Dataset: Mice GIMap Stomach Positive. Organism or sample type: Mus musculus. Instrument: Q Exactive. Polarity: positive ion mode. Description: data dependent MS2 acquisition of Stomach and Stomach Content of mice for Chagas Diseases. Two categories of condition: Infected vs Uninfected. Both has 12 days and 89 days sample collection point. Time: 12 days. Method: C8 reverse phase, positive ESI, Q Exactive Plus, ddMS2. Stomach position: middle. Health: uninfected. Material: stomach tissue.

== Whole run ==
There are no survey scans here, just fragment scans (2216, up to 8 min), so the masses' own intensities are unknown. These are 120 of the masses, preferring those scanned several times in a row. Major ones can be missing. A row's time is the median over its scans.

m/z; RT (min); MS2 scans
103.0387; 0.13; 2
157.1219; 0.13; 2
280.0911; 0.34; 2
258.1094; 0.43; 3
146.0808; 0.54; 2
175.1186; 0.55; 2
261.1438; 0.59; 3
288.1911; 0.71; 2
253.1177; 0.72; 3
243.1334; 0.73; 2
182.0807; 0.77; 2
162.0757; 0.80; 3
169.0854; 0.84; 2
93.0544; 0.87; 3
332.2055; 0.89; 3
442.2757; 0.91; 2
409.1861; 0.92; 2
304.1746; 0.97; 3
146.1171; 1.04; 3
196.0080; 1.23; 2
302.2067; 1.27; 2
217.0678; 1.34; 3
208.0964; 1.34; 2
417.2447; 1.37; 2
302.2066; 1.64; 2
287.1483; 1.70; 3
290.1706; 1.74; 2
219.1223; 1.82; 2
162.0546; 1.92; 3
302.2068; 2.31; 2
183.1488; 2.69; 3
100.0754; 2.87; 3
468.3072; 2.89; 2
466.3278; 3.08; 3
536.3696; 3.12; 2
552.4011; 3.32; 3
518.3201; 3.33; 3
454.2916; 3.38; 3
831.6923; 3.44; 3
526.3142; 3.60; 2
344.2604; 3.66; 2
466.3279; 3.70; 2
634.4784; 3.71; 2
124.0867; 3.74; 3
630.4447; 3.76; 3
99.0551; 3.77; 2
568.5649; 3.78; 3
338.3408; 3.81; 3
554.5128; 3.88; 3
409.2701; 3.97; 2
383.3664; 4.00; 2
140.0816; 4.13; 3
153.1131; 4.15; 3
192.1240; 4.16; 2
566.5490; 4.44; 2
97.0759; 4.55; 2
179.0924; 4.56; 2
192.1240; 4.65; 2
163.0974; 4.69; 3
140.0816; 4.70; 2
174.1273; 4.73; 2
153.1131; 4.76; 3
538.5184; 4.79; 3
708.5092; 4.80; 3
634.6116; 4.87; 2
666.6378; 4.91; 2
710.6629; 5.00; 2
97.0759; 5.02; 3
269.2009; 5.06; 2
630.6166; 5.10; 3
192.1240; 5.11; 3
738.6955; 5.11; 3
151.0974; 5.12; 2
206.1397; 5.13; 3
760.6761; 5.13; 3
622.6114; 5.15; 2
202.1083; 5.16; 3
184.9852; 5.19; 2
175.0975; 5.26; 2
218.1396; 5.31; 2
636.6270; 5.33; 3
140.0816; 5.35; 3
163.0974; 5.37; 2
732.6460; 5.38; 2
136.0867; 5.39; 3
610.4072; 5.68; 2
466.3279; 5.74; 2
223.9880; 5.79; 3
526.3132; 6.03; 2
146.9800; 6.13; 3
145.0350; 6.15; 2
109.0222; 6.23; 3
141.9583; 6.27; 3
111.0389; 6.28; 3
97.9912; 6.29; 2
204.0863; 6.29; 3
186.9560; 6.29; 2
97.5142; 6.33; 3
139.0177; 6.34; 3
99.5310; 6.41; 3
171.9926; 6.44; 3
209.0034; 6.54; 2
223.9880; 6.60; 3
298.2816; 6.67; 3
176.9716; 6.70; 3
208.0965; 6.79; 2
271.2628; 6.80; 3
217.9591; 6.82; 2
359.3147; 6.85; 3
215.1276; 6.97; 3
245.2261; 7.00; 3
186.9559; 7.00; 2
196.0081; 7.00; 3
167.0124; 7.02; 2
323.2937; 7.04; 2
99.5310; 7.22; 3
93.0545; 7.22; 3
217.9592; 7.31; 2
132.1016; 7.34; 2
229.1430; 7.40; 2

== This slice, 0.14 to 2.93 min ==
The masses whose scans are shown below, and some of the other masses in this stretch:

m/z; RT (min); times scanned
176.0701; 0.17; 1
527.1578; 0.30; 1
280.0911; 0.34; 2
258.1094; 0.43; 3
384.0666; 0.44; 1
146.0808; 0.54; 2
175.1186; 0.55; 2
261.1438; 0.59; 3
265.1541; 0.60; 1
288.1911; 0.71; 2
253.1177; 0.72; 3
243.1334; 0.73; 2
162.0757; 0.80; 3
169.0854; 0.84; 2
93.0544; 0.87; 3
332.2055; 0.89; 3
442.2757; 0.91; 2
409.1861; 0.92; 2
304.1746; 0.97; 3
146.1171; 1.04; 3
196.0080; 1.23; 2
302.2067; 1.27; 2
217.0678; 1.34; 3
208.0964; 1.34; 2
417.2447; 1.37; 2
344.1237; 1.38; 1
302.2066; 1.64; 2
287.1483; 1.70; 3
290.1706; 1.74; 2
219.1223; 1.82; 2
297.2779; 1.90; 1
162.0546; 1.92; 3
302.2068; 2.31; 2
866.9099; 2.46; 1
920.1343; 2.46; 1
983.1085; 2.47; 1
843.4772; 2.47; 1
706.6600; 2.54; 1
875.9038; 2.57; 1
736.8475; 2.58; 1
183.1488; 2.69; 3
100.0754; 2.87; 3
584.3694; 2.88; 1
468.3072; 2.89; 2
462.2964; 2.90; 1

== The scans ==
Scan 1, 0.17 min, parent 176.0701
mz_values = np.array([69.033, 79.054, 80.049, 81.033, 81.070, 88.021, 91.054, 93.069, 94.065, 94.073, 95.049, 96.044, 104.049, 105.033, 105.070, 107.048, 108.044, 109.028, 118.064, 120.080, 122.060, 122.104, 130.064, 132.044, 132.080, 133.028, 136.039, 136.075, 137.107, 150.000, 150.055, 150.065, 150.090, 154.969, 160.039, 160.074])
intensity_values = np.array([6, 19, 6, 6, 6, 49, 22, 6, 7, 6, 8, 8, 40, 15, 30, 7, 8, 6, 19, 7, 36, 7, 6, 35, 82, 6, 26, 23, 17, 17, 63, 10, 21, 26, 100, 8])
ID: Ion formula C10H10NO2+; adduct and structure open. Estimated probability 0.99.
Annotated peaks:
- 69.033 = C4H5O+
- 79.054 = C6H7+ (C4H3NO2 lost)
- 80.049 = C5H6N+ (C5H4O2 lost)
- 81.033 = C5H5O+ (C5H5NO lost)
- 91.054 = C7H7+ (C3H3NO2 lost)
- 93.069 = C7H9+ (C3HNO2 lost)
- 94.065 = C6H8N+ (C4H2O2 lost)
- 95.049 = C6H7O+ (C4H3NO lost)
- 96.044 = C5H6NO+ (C5H4O lost)
- 104.049 = C7H6N+ (C3H4O2 lost)
- 105.033 = C7H5O+ (C3H5NO lost)
- 105.070 = C8H9+ (C2HNO2 lost)
- 107.048 = C7H7O+ (C3H3NO lost)
- 108.044 = C6H6NO+ (C4H4O lost)
- 109.028 = C6H5O2+ (C4H5N lost)
- 118.064 = C8H8N+ (C2H2O2 lost)
- 120.080 = C8H10N+ (C2O2 lost)
- 122.060 = C7H8NO+ (C3H2O lost)
- 130.064 = C9H8N+ (CH2O2 lost)
- 132.044 = C8H6NO+ (C2H4O lost)
- 132.080 = C9H10N+ (CO2 lost)
- 133.028 = C8H5O2+ (C2H5N lost)
- 136.039 = C7H6NO2+ (C3H4 lost)
- 150.055 = C8H8NO2+ (C2H2 lost)
- 160.039 = C9H6NO2+ (CH4 lost)

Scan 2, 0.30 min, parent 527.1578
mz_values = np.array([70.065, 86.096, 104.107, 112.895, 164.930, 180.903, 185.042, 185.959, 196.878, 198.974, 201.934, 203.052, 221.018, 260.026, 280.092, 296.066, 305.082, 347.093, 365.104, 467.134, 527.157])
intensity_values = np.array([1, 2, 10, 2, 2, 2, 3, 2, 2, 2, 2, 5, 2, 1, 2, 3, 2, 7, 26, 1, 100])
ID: Ion formula C18H32NaO16+; adduct and structure open. Estimated probability 0.99. Likely class: Organooxygen compounds.
Annotated peaks:
- 185.042 = C6H10NaO5+
- 203.052 = C6H12NaO6+
- 347.093 = C12H20NaO10+
- 365.104 = C12H22NaO11+
- 527.157 = precursor

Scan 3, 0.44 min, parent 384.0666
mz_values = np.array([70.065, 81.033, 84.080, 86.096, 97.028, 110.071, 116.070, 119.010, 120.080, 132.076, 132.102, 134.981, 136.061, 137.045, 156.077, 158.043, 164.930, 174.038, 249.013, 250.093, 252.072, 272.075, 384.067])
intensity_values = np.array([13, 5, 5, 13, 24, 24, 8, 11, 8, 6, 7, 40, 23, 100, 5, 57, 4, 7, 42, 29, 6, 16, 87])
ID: Tentatively COP(=O)(O)OCC1OC(n2cnc3c(N)ncnc32)C(O)C1O (C11H16N5O7P, [M+Na]+). Estimated probability 0.57. Likely class: Purine nucleotides.
Annotated peaks:
- 70.065 = C4H8N+
- 81.033 = C5H5O+
- 84.080 = C5H10N+
- 86.096 = C5H12N+
- 97.028 = C5H5O2+
- 110.071 = C5H8N3+
- 116.070 = C5H10NO2+
- 119.010 = C5H4NaO2+
- 120.080 = C8H10N+
- 132.076 = C4H10N3O2+
- 132.102 = C6H14NO2+
- 134.981 = CH5NaO4P+
- 136.061 = C5H6N5+
- 137.045 = C5H5N4O+
- 156.077 = C6H10N3O2+
- 158.043 = C5H5N5Na+
- 174.038 = C5H5N5NaO+
- 250.093 = C10H12N5O3+
- 384.067 = precursor
Possible structures for C11H16N5O7P [M+Na]+ (probability):
- COP(=O)(O)OCC1OC(n2cnc3c(N)ncnc32)C(O)C1O: 0.57
- something else: 0.43

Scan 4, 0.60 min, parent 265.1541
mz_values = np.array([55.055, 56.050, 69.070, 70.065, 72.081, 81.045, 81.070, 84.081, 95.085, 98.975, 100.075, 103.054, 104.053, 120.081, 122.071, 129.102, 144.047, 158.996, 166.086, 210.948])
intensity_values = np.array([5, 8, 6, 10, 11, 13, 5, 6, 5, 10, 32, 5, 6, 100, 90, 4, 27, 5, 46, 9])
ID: Ion C14H21N2O3+, likely [M+H]+ of C14H20N2O3; structure open. Estimated probability 0.94. Likely class: Carboxylic acids and derivatives.
Annotated peaks:
- 55.055 = C4H7+
- 56.050 = C3H6N+
- 69.070 = C5H9+
- 70.065 = C4H8N+
- 72.081 = C4H10N+
- 81.045 = C4H5N2+
- 81.070 = C6H9+
- 84.081 = C5H10N+
- 95.085 = C7H11+
- 100.075 = C5H10NO+
- 103.054 = C8H7+
- 120.081 = C8H10N+
- 129.102 = C6H13N2O+
- 166.086 = C9H12NO2+ (C5H9NO lost)
Possible structures for C14H20N2O3 [M+H]+ (probability):
- 2-[(4-amino-2-methylbutanoyl)amino]-3-phenylpropanoic acid, CC(CCN)C(=O)NC(Cc1ccccc1)C(=O)O: 0.06
- 2-(5-aminopentanoylamino)-3-phenylpropanoic acid, NCCCCC(=O)NC(Cc1ccccc1)C(=O)O: 0.05
- something else: 0.89

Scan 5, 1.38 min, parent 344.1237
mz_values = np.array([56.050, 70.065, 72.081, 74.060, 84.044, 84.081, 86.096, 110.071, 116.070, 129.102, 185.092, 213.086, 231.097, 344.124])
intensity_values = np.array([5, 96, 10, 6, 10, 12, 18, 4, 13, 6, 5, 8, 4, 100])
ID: Ion C12H23N3NaO5S+, likely [M+Na]+ of C12H23N3O5S; structure open. Estimated probability 0.89. Likely class: Carboxylic acids and derivatives. This ion alone may not settle the call.
Annotated peaks:
- 56.050 = C3H6N+
- 70.065 = C4H8N+
- 72.081 = C4H10N+
- 74.060 = C3H8NO+
- 84.044 = C4H6NO+
- 84.081 = C5H10N+
- 86.096 = C5H12N+
- 110.071 = C5H8N3+
- 116.070 = C5H10NO2+
- 129.102 = C6H13N2O+
- 185.092 = C8H13N2O3+
- 213.086 = C9H13N2O4+
- 231.097 = C9H15N2O5+
- 344.124 = precursor

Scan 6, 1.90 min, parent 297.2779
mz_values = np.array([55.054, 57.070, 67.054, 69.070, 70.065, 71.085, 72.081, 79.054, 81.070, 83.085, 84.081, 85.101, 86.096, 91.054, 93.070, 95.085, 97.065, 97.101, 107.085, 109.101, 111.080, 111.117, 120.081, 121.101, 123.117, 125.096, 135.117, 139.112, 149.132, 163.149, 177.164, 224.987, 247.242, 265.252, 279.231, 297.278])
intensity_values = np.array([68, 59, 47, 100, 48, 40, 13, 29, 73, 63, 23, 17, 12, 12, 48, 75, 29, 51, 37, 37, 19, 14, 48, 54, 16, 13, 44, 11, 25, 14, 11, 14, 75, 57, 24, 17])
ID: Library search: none. Formula: undetermined. Losses from the precursor: CH4O to 265.252. By mass alone: 139.112 C9H15O+, 125.096 C8H13O+, 123.117 C9H15+, 111.117 C8H15+, 111.080 C7H11O+, 109.101 C8H13+, 97.101 C7H13+, 97.065 C6H9O+, 95.085 C7H11+, 93.070 C7H9+, 91.054 C7H7+, 86.096 C5H12N+, 85.101 C6H13+, 84.081 C5H10N+, 83.085 C6H11+, 81.070 C6H9+, 79.054 C6H7+, 72.081 C4H10N+, 71.085 C5H11+, 70.065 C4H8N+, 69.070 C5H9+, 67.054 C5H7+, 57.070 C4H9+, 55.054 C4H7+.

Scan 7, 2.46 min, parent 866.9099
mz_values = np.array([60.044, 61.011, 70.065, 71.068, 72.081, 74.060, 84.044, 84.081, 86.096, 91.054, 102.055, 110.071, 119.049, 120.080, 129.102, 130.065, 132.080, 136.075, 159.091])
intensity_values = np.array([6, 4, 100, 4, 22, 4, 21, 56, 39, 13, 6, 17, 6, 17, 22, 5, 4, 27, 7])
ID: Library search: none. Formula: undetermined. By mass alone: 159.091 C10H11N2+, 136.075 C8H10NO+, 129.102 C6H13N2O+, 120.080 C8H10N+, 110.071 C5H8N3+, 102.055 C4H8NO2+, 91.054 C7H7+, 86.096 C5H12N+, 84.081 C5H10N+, 84.044 C4H6NO+, 72.081 C4H10N+, 70.065 C4H8N+, 60.044 C2H6NO+.

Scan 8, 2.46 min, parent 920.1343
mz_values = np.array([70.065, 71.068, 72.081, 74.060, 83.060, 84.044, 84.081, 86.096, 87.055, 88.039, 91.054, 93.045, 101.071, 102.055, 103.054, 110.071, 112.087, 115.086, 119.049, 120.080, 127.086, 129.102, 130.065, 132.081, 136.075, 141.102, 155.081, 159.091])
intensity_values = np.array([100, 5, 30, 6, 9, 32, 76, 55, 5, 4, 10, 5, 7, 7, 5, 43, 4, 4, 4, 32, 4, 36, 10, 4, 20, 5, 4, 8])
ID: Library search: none. Formula: undetermined. By mass alone: 159.091 C10H11N2+, 141.102 C7H13N2O+, 136.075 C8H10NO+, 130.065 C9H8N+, 129.102 C6H13N2O+, 120.080 C8H10N+, 110.071 C5H8N3+, 102.055 C4H8NO2+, 101.071 C4H9N2O+, 91.054 C7H7+, 87.055 C3H7N2O+, 86.096 C5H12N+, 84.081 C5H10N+, 84.044 C4H6NO+, 83.060 C4H7N2+, 74.060 C3H8NO+, 72.081 C4H10N+, 70.065 C4H8N+.

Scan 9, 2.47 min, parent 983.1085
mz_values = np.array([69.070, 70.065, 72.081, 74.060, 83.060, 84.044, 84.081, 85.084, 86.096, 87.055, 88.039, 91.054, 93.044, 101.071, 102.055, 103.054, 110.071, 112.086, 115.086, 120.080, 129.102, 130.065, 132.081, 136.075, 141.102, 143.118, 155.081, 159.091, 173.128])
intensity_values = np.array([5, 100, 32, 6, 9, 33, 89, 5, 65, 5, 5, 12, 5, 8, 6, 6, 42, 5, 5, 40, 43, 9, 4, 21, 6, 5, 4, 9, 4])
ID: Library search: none. Formula: undetermined. By mass alone: 159.091 C10H11N2+, 141.102 C7H13N2O+, 136.075 C8H10NO+, 130.065 C9H8N+, 129.102 C6H13N2O+, 120.080 C8H10N+, 110.071 C5H8N3+, 103.054 C8H7+, 102.055 C4H8NO2+, 101.071 C4H9N2O+, 93.044 C5H5N2+, 91.054 C7H7+, 88.039 C3H6NO2+, 87.055 C3H7N2O+, 86.096 C5H12N+, 84.081 C5H10N+, 84.044 C4H6NO+, 83.060 C4H7N2+, 74.060 C3H8NO+, 72.081 C4H10N+, 70.065 C4H8N+, 69.070 C5H9+.

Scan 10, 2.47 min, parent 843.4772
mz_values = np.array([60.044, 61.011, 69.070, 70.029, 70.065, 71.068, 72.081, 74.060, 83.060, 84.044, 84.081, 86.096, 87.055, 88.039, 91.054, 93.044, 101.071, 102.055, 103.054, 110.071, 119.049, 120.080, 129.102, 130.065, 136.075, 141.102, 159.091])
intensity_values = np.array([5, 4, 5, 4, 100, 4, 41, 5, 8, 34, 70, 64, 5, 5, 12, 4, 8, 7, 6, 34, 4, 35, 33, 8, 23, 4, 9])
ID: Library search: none. Formula: undetermined. By mass alone: 159.091 C10H11N2+, 136.075 C8H10NO+, 130.065 C9H8N+, 129.102 C6H13N2O+, 120.080 C8H10N+, 110.071 C5H8N3+, 103.054 C8H7+, 102.055 C4H8NO2+, 101.071 C4H9N2O+, 91.054 C7H7+, 86.096 C5H12N+, 84.081 C5H10N+, 84.044 C4H6NO+, 83.060 C4H7N2+, 74.060 C3H8NO+, 72.081 C4H10N+, 70.065 C4H8N+, 69.070 C5H9+.

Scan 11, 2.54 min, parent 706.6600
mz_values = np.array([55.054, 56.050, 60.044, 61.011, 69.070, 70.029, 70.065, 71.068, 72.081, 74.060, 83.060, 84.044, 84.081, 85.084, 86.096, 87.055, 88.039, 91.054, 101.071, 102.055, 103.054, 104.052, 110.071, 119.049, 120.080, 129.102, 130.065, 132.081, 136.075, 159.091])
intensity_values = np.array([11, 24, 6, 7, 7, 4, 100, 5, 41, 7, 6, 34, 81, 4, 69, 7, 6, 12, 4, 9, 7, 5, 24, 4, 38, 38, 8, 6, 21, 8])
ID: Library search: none. Formula: undetermined. By mass alone: 159.091 C10H11N2+, 136.075 C8H10NO+, 132.081 C9H10N+, 130.065 C9H8N+, 129.102 C6H13N2O+, 120.080 C8H10N+, 110.071 C5H8N3+, 103.054 C8H7+, 102.055 C4H8NO2+, 91.054 C7H7+, 88.039 C3H6NO2+, 87.055 C3H7N2O+, 86.096 C5H12N+, 84.081 C5H10N+, 84.044 C4H6NO+, 83.060 C4H7N2+, 74.060 C3H8NO+, 72.081 C4H10N+, 70.065 C4H8N+, 69.070 C5H9+, 60.044 C2H6NO+, 56.050 C3H6N+, 55.054 C4H7+.

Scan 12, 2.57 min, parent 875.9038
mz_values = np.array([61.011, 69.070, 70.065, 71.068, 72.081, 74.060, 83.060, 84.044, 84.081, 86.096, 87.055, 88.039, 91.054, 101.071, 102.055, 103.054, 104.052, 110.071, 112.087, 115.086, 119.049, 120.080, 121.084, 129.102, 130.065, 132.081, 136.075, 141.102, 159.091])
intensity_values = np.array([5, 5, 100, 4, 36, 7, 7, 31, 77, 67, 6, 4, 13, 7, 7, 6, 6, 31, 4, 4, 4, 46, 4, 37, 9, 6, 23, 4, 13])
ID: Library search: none. Formula: undetermined. By mass alone: 159.091 C10H11N2+, 136.075 C8H10NO+, 132.081 C9H10N+, 130.065 C9H8N+, 129.102 C6H13N2O+, 120.080 C8H10N+, 110.071 C5H8N3+, 103.054 C8H7+, 102.055 C4H8NO2+, 101.071 C4H9N2O+, 91.054 C7H7+, 87.055 C3H7N2O+, 86.096 C5H12N+, 84.081 C5H10N+, 84.044 C4H6NO+, 83.060 C4H7N2+, 74.060 C3H8NO+, 72.081 C4H10N+, 70.065 C4H8N+.

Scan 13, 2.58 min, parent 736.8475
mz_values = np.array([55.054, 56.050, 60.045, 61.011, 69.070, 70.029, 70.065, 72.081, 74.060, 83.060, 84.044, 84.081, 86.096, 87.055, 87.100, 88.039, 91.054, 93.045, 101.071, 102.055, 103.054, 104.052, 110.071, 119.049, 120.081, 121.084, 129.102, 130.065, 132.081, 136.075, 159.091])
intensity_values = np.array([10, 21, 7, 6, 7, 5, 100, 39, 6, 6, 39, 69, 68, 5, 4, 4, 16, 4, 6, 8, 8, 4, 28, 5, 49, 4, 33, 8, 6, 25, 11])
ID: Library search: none. Formula: undetermined. By mass alone: 159.091 C10H11N2+, 136.075 C8H10NO+, 132.081 C9H10N+, 130.065 C9H8N+, 129.102 C6H13N2O+, 120.081 C8H10N+, 110.071 C5H8N3+, 103.054 C8H7+, 102.055 C4H8NO2+, 101.071 C4H9N2O+, 91.054 C7H7+, 87.055 C3H7N2O+, 86.096 C5H12N+, 84.081 C5H10N+, 84.044 C4H6NO+, 83.060 C4H7N2+, 74.060 C3H8NO+, 72.081 C4H10N+, 70.065 C4H8N+, 69.070 C5H9+, 60.045 C2H6NO+, 56.050 C3H6N+, 55.054 C4H7+.

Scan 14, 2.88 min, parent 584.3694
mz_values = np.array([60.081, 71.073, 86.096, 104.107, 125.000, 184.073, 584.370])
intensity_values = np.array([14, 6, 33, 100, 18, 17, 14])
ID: Best ion formula, uncertain: C31H55NO7P+. Estimated probability 0.78. Likely class: Glycerophospholipids.
Annotated peaks:
- 60.081 = C3H10N+
- 86.096 = C5H12N+
- 104.107 = C5H14NO+
- 125.000 = C2H6O4P+
- 184.073 = C5H15NO4P+
- 584.370 = precursor

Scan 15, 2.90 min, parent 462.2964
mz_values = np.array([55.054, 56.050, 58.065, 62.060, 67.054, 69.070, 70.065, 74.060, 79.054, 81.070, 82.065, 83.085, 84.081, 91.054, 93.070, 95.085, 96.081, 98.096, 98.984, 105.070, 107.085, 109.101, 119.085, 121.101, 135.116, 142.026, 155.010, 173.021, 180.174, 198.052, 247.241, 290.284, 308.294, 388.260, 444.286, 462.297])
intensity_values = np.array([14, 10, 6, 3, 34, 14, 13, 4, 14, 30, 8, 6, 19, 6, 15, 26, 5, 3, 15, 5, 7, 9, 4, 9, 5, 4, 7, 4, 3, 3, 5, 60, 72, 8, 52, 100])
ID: Probably LPE O-18:3, C23H44NO6P, as [M+H]+. Estimated probability 0.85.
Annotated peaks:
- 55.054 = C4H7+
- 56.050 = C3H6N+
- 58.065 = C3H8N+
- 62.060 = C2H8NO+
- 67.054 = C5H7+
- 69.070 = C5H9+
- 70.065 = C4H8N+
- 74.060 = C3H8NO+
- 79.054 = C6H7+
- 81.070 = C6H9+
- 82.065 = C5H8N+
- 83.085 = C6H11+
- 84.081 = C5H10N+
- 91.054 = C7H7+
- 93.070 = C7H9+
- 95.085 = C7H11+
- 96.081 = C6H10N+
- 98.096 = C6H12N+
- 98.984 = H4O4P+
- 105.070 = C8H9+
- 107.085 = C8H11+
- 109.101 = C8H13+
- 119.085 = C9H11+
- 121.101 = C9H13+
- 135.116 = C10H15+
- 142.026 = C2H9NO4P+
- 155.010 = C3H8O5P+
- 173.021 = C3H10O6P+
- 180.174 = C12H22N+
- 198.052 = C5H13NO5P+
- 247.241 = C18H31+
- 290.284 = C20H36N+
- 308.294 = C20H38NO+
- 388.260 = C20H39NO4P+ (C3H6O2 lost)
- 444.286 = C23H43NO5P+ (H2O lost)
- 462.297 = precursor

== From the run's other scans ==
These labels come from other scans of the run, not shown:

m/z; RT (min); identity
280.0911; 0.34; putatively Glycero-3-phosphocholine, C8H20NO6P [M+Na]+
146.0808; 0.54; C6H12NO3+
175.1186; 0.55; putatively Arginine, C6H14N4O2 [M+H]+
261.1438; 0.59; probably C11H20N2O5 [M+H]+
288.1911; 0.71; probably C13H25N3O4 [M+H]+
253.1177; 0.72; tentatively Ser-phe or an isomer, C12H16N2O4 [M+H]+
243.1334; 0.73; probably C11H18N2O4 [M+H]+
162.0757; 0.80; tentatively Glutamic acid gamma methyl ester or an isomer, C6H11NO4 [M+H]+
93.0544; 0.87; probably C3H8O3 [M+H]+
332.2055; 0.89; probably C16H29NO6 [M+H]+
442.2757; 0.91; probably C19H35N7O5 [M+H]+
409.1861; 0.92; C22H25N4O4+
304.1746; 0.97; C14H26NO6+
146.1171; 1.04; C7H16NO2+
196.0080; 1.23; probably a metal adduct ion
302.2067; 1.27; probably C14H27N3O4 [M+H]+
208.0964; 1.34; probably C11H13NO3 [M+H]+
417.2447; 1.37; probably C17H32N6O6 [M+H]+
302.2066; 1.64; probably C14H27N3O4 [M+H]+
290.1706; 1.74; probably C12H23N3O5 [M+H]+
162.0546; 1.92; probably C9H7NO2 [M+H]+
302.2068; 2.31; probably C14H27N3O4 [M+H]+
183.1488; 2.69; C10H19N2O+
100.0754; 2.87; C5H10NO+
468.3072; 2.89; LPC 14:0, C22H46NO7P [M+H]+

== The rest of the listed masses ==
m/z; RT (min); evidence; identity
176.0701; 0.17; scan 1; C10H10NO2+
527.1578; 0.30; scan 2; C18H32NaO16+
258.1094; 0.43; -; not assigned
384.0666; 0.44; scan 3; tentatively COP(=O)(O)OCC1OC(n2cnc3c(N)ncnc32)C(O)C1O, C11H16N5O7P [M+Na]+
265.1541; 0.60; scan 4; probably C14H20N2O3 [M+H]+
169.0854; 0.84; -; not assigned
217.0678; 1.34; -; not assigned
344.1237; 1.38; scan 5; probably C12H23N3O5S [M+Na]+
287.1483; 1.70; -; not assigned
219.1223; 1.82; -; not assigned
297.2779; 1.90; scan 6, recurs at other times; not assigned (perhaps background, or a peak's tail)
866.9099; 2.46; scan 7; not assigned
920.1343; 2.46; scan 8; not assigned
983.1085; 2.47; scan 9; not assigned
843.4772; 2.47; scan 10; not assigned
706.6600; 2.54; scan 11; not assigned
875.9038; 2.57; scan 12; not assigned
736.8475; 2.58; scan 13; not assigned
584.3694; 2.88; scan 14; tentatively C31H55NO7P+
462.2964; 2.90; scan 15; likely LPE O-18:3, C23H44NO6P [M+H]+